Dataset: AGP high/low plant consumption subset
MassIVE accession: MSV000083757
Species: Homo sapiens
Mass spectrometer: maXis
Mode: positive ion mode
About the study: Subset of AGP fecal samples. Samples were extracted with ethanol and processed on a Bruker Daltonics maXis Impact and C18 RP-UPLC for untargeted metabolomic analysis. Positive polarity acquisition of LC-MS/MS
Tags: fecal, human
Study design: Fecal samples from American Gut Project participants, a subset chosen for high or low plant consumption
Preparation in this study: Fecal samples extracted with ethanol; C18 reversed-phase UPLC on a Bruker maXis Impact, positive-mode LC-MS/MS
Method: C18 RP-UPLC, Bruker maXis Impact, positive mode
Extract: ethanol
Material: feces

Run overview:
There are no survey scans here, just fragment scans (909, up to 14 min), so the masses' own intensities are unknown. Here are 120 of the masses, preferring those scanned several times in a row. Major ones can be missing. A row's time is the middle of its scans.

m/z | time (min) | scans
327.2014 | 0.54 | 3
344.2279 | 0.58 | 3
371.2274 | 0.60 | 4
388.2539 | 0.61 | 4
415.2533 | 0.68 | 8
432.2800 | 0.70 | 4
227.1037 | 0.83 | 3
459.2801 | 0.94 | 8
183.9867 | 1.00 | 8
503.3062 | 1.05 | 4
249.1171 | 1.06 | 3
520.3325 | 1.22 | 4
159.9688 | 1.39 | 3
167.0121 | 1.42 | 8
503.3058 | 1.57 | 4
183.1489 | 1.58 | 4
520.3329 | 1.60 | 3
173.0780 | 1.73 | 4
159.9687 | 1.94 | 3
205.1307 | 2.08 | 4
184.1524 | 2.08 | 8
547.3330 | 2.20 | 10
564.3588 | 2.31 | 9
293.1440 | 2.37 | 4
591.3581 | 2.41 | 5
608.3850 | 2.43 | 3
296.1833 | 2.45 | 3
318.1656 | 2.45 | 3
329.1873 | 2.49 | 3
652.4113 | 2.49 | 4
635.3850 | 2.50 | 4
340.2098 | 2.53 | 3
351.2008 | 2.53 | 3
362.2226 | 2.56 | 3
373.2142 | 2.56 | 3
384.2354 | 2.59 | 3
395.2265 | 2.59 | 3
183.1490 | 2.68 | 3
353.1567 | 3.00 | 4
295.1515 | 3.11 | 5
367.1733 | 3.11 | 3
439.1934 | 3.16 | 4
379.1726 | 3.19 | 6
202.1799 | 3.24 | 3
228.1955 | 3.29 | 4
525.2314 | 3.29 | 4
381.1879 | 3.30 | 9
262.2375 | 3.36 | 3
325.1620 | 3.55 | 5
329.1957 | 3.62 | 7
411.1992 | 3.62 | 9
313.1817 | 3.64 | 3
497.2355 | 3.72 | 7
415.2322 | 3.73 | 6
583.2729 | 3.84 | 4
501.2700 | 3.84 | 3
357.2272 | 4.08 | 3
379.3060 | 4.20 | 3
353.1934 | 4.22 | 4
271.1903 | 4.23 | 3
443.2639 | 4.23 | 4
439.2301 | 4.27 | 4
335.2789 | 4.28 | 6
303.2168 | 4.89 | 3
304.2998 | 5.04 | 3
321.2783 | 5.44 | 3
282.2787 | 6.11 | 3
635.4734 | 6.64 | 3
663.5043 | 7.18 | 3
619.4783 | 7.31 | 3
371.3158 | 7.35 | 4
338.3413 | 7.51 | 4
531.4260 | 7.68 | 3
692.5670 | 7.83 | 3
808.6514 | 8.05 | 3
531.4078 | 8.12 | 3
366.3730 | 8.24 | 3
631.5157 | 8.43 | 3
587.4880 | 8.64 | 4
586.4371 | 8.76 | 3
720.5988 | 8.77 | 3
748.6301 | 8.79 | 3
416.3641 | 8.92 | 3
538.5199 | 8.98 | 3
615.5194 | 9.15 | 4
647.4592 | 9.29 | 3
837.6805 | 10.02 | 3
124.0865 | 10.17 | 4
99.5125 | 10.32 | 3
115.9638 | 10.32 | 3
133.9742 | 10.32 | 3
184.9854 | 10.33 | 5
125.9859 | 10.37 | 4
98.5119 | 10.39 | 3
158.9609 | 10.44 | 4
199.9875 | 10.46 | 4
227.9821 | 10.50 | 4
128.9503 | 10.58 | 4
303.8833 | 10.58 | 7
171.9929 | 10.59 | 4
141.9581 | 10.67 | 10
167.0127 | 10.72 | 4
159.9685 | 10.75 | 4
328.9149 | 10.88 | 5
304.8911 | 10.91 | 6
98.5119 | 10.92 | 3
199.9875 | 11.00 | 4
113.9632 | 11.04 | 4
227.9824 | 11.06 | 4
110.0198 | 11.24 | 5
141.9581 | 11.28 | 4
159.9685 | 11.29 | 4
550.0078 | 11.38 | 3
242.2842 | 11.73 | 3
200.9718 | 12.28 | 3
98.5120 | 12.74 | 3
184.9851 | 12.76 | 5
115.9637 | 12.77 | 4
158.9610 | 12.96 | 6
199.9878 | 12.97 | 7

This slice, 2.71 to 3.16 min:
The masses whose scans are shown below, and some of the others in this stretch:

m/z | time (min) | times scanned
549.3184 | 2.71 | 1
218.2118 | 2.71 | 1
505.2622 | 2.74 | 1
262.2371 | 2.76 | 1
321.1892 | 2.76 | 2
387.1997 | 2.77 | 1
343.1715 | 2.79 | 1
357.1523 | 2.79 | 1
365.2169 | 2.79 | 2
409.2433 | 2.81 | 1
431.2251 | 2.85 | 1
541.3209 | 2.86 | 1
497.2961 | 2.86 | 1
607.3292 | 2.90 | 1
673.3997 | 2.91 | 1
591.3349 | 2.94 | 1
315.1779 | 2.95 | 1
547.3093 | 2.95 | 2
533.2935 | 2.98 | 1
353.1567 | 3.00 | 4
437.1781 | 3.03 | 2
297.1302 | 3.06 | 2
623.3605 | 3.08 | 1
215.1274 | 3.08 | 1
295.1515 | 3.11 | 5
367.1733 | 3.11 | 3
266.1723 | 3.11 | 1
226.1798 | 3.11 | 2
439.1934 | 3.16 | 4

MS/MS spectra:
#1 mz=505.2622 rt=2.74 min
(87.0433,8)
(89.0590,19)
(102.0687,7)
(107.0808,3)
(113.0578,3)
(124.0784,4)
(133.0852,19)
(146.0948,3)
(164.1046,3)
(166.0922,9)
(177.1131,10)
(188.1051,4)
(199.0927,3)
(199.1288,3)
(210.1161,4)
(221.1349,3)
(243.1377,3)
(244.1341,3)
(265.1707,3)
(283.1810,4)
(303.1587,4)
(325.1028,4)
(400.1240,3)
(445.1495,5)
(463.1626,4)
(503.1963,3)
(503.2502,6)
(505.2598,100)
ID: Low-mass fragments fit 107.0808 C3H11N2O2+, 89.0590 C4H9O2+, 87.0433 C4H7O2+. Often a marker: 89.0590 (polyethylene glycol unit); isomers are possible.

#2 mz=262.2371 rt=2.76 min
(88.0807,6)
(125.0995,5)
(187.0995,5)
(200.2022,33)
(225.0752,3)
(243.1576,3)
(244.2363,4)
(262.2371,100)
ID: The ion is C14H32NO3+. This scan alone may not settle the call.

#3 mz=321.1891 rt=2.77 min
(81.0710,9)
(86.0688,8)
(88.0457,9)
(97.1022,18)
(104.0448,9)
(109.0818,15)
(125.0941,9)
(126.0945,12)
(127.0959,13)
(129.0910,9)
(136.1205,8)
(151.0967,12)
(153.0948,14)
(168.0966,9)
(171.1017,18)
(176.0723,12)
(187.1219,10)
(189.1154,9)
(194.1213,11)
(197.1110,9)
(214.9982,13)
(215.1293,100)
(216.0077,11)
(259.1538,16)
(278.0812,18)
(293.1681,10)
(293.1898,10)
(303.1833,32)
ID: Low-mass fragments fit 171.1017 C9H15O3+, 129.0910 C7H13O2+.

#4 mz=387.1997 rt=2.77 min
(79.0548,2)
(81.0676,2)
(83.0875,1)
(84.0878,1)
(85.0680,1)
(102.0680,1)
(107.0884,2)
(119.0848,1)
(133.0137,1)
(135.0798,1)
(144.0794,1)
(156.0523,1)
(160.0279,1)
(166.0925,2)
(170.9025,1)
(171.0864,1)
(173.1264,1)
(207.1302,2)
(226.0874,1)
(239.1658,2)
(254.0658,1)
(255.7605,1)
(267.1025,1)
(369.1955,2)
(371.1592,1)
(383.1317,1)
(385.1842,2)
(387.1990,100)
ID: The ion is C17H32NaO8+. Another ion of the same compound would help confirm this.

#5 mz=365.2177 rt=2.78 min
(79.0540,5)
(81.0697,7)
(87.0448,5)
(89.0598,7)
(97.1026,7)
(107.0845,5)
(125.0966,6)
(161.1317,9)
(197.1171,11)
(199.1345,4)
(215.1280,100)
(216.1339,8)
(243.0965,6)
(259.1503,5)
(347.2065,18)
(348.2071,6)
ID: Likely formula C17H32O8 ([M+H]+, ion C17H33O8+). Estimated probability 0.91.
Possible structures for C17H32O8 [M+H]+ (probability): O=C(O)CCCCCCCC(=O)OCCOCCOCCOCCO (in silico): 20%; bis[2-(2-hydroxyethoxy)ethyl] nonanedioate, O=C(CCCCCCCC(=O)OCCOCCO)OCCOCCO: 3%; not listed: 77%

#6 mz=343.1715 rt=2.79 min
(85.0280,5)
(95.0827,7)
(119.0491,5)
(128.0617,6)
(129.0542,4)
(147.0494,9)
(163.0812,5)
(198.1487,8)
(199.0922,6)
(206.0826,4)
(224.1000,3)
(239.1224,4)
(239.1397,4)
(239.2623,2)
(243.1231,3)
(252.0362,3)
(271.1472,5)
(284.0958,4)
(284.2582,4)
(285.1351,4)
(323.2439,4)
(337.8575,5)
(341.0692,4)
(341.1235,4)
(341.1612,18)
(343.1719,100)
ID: Ion formula probably C15H28NaO7+. Another ion of the same compound would help confirm this.

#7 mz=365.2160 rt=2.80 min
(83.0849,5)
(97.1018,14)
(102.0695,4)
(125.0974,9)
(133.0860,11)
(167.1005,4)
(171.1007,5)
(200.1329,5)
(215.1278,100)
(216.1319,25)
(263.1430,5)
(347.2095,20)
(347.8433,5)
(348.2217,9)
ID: Likely formula C17H32O8 ([M+H]+, ion C17H33O8+). This scan alone may not settle the call. Estimated probability 0.92.
Possible structures for C17H32O8 [M+H]+ (probability): O=C(O)CCCCCCCC(=O)OCCOCCOCCOCCO (in silico): 18%; bis[2-(2-hydroxyethoxy)ethyl] nonanedioate, O=C(CCCCCCCC(=O)OCCOCCO)OCCOCCO: 3%; not listed: 79%

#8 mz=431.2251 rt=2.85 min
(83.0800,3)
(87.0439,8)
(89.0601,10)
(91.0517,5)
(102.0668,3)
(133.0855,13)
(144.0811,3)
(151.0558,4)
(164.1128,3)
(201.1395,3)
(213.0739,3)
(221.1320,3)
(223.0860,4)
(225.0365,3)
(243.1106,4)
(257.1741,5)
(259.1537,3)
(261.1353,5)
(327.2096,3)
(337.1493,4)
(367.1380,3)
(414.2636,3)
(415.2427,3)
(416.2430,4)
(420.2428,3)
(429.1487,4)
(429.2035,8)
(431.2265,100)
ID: Ion formula probably C19H36NaO9+. Another ion of the same compound would help confirm this.

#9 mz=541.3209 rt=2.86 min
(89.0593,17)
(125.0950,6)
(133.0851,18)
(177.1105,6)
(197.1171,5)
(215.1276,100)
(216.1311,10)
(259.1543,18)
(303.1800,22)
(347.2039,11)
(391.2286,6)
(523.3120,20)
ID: Fragments: 303.1800 C15H27O6+, 215.1276 C11H19O4+. Ion formula probably C25H49O12+. Estimated probability 0.71.
Possible structures for C25H48O12 [M+H]+ (probability): O=C(O)CCCCCCCC(=O)OCCOCCOCCOCCOCCOCCOCCOCCO (in silico): 17%; not listed: 83%

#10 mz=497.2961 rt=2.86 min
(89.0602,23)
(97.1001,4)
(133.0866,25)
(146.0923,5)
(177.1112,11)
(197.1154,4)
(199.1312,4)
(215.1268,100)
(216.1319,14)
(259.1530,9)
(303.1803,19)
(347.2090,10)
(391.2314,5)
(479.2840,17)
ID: Likely formula C23H44O11 ([M+H]+, ion C23H45O11+). Estimated probability 0.91.
Possible structures for C23H44O11 [M+H]+ (probability): O=C(O)CCCCCCCC(=O)OCCOCCOCCOCCOCCOCCOCCO (in silico): 17%; not listed: 83%

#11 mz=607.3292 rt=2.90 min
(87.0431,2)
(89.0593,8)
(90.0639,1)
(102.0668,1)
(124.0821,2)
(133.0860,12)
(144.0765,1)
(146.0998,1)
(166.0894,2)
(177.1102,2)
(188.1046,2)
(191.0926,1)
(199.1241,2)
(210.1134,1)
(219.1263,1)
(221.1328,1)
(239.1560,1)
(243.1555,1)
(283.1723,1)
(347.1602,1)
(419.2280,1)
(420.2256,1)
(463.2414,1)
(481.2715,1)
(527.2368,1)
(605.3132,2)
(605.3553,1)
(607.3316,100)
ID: Low-mass fragments fit 133.0860 C6H13O3+, 89.0593 C4H9O2+, 87.0431 C4H7O2+. Often a marker: 133.0860 (polyethylene glycol unit), 89.0593 (polyethylene glycol unit); isomers are possible.

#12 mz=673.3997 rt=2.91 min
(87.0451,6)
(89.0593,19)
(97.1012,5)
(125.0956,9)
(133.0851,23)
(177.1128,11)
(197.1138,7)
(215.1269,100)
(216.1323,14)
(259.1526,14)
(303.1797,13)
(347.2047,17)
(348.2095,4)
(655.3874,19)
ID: Fragments: 655.3874 C31H59O14+, 347.2047 C17H31O7+, 259.1526 C13H23O5+, 215.1269 C11H19O4+, 133.0851 C6H13O3+, 89.0593 C4H9O2+. Likely formula C31H60O15 ([M+H]+, ion C31H61O15+). Estimated probability 0.93.
Possible structures for C31H60O15 [M+H]+ (probability): O=C(O)CCCCCCCC(=O)OCCOCCOCCOCCOCCOCCOCCOCCOCCOCCOCCO (in silico): 18%; not listed: 82%

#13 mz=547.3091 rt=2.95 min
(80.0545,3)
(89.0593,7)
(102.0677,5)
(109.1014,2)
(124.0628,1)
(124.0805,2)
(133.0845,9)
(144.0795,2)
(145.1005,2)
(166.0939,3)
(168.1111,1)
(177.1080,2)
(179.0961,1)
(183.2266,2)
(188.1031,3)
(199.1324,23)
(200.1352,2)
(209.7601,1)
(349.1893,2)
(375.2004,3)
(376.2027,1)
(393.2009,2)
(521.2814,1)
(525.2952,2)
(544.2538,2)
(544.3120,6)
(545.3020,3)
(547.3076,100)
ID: Ion formula probably C27H47O11+. This scan alone may not settle the call. Estimated probability 0.79.

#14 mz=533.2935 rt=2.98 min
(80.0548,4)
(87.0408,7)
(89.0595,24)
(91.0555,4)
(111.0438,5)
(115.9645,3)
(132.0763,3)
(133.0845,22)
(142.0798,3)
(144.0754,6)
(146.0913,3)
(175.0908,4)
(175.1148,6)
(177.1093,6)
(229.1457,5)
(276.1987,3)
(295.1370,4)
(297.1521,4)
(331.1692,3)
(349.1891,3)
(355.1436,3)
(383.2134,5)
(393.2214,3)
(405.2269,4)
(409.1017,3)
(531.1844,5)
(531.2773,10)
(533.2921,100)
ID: Low-mass fragments fit 146.0913 C5H12N3O2+, 89.0595 C4H9O2+. Often a marker: 89.0595 (polyethylene glycol unit); isomers are possible.

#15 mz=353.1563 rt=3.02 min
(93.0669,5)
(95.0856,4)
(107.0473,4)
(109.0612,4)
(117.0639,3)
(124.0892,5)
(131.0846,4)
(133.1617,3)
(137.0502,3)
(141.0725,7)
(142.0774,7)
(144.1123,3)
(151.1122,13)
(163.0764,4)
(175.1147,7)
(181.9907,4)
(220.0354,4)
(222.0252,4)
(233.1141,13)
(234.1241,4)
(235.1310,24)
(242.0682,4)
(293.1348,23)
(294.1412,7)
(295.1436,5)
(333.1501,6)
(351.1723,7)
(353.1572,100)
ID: Mass differences fit C2H4O2 to 293.1348. Ion formula probably C16H26NaO7+. Estimated probability 0.83.

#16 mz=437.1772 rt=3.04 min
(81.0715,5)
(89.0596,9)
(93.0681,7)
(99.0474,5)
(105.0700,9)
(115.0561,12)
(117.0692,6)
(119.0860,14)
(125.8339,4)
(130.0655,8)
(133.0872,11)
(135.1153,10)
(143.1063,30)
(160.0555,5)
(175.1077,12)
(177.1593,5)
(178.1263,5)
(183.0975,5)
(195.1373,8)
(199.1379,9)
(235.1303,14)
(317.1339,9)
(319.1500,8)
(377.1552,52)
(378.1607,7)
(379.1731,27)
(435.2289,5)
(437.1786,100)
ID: Mass differences fit C2H4O2 to 377.1552. Ion formula probably C20H30NaO9+. Estimated probability 0.82.

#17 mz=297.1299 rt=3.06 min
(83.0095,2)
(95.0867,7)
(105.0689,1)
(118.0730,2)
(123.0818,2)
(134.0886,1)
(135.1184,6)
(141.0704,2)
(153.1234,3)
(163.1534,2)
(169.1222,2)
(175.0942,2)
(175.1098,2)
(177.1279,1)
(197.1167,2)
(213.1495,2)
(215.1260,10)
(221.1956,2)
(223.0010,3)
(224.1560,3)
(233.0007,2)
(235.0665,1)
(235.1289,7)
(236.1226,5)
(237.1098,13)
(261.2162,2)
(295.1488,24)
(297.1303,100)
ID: The ion is C13H22NaO6+. This scan alone may not settle the call.

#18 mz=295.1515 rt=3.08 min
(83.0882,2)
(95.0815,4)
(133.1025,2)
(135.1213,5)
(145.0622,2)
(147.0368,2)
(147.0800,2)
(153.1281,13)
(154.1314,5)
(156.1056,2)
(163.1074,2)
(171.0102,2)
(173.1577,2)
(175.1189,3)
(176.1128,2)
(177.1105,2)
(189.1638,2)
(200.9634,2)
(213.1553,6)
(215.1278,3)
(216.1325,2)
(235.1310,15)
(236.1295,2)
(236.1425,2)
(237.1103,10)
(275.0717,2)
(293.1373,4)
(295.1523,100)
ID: Mass differences fit C2H4O2 to 235.1310. Likely formula C14H24O5 ([M+Na]+, ion C14H24NaO5+).

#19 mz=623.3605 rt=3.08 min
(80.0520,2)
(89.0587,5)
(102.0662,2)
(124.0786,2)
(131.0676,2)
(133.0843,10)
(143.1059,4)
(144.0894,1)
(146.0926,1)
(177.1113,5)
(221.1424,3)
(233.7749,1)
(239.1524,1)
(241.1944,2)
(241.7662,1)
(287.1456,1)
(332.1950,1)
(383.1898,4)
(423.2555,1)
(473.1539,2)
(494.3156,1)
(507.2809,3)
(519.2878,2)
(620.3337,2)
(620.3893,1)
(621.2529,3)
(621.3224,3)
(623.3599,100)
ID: Mass differences fit C5H7NO3 to 494.3156. Low-mass fragments fit 89.0587 C4H9O2+. Often a marker: 89.0587 (polyethylene glycol unit); isomers are possible.

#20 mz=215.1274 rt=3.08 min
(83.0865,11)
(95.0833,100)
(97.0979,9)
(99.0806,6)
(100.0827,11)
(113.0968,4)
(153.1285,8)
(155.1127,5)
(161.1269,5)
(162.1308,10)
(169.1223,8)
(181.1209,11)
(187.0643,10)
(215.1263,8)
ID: Ion formula probably C11H19O4+. This scan alone may not settle the call. Much of the strong signal is not assigned to this ion.

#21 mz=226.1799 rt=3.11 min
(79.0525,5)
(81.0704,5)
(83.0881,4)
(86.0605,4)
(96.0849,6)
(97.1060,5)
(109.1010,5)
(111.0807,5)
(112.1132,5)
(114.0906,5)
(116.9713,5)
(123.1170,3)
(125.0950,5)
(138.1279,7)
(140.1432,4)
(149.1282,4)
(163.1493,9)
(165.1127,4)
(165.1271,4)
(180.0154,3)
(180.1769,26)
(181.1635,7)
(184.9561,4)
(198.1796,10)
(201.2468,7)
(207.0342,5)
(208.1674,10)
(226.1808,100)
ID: Fragments: 138.1279 C9H16N+, 109.1010 C8H13+. The ion is C13H24NO2+.

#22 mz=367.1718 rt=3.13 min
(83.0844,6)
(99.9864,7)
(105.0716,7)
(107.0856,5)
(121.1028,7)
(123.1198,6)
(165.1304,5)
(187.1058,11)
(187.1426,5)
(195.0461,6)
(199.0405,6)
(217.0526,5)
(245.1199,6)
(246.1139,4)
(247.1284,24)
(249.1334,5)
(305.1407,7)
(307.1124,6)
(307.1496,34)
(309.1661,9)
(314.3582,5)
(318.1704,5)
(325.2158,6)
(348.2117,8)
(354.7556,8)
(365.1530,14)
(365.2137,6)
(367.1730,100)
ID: Mass differences fit C2H4O2 to 307.1496. Ion formula probably C17H28NaO7+. This scan alone may not settle the call.

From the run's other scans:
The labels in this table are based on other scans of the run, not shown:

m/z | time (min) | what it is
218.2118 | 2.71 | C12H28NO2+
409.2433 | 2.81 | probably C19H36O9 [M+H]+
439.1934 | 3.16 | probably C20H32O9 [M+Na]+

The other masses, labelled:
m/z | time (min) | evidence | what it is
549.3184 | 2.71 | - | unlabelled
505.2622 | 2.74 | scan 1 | unlabelled
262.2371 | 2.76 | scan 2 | probably C14H32NO3+
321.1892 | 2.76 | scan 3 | unlabelled
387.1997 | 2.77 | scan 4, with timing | probably [M+Na]+ of the molecule that gives 365.2169 (C17H32O8)
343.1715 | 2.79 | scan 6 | tentatively C15H28NaO7+
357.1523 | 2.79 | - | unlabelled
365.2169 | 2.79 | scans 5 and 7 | probably C17H32O8 [M+H]+
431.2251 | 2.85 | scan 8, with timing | probably [M+Na]+ of the molecule that gives 409.2433 (C19H36O9)
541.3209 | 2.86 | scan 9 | tentatively C25H49O12+
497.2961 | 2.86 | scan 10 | probably C23H44O11 [M+H]+
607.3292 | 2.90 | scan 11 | unlabelled
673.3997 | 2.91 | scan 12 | probably C31H60O15 [M+H]+
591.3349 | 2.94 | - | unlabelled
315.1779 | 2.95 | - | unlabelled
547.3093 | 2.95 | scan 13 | tentatively C27H47O11+
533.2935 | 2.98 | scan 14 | unlabelled
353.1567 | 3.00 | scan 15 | tentatively C16H26NaO7+
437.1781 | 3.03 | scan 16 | tentatively C20H30NaO9+
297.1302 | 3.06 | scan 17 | probably C13H22NaO6+
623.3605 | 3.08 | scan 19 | unlabelled
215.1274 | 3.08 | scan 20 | tentatively C11H19O4+ (the spectrum may be mixed)
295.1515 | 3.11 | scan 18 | probably C14H24O5 [M+Na]+
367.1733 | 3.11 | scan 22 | tentatively C17H28NaO7+
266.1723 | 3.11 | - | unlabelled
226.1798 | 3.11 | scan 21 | probably C13H24NO2+

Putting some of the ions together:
- At 2.79 min, 2 masses probably come from one molecule, C17H32O8: 365.2169 [M+H]+ and 387.1997 [M+Na]+.
- At 2.81 min, 2 masses probably come from one molecule, C19H36O9: 409.2433 [M+H]+ and 431.2251 [M+Na]+.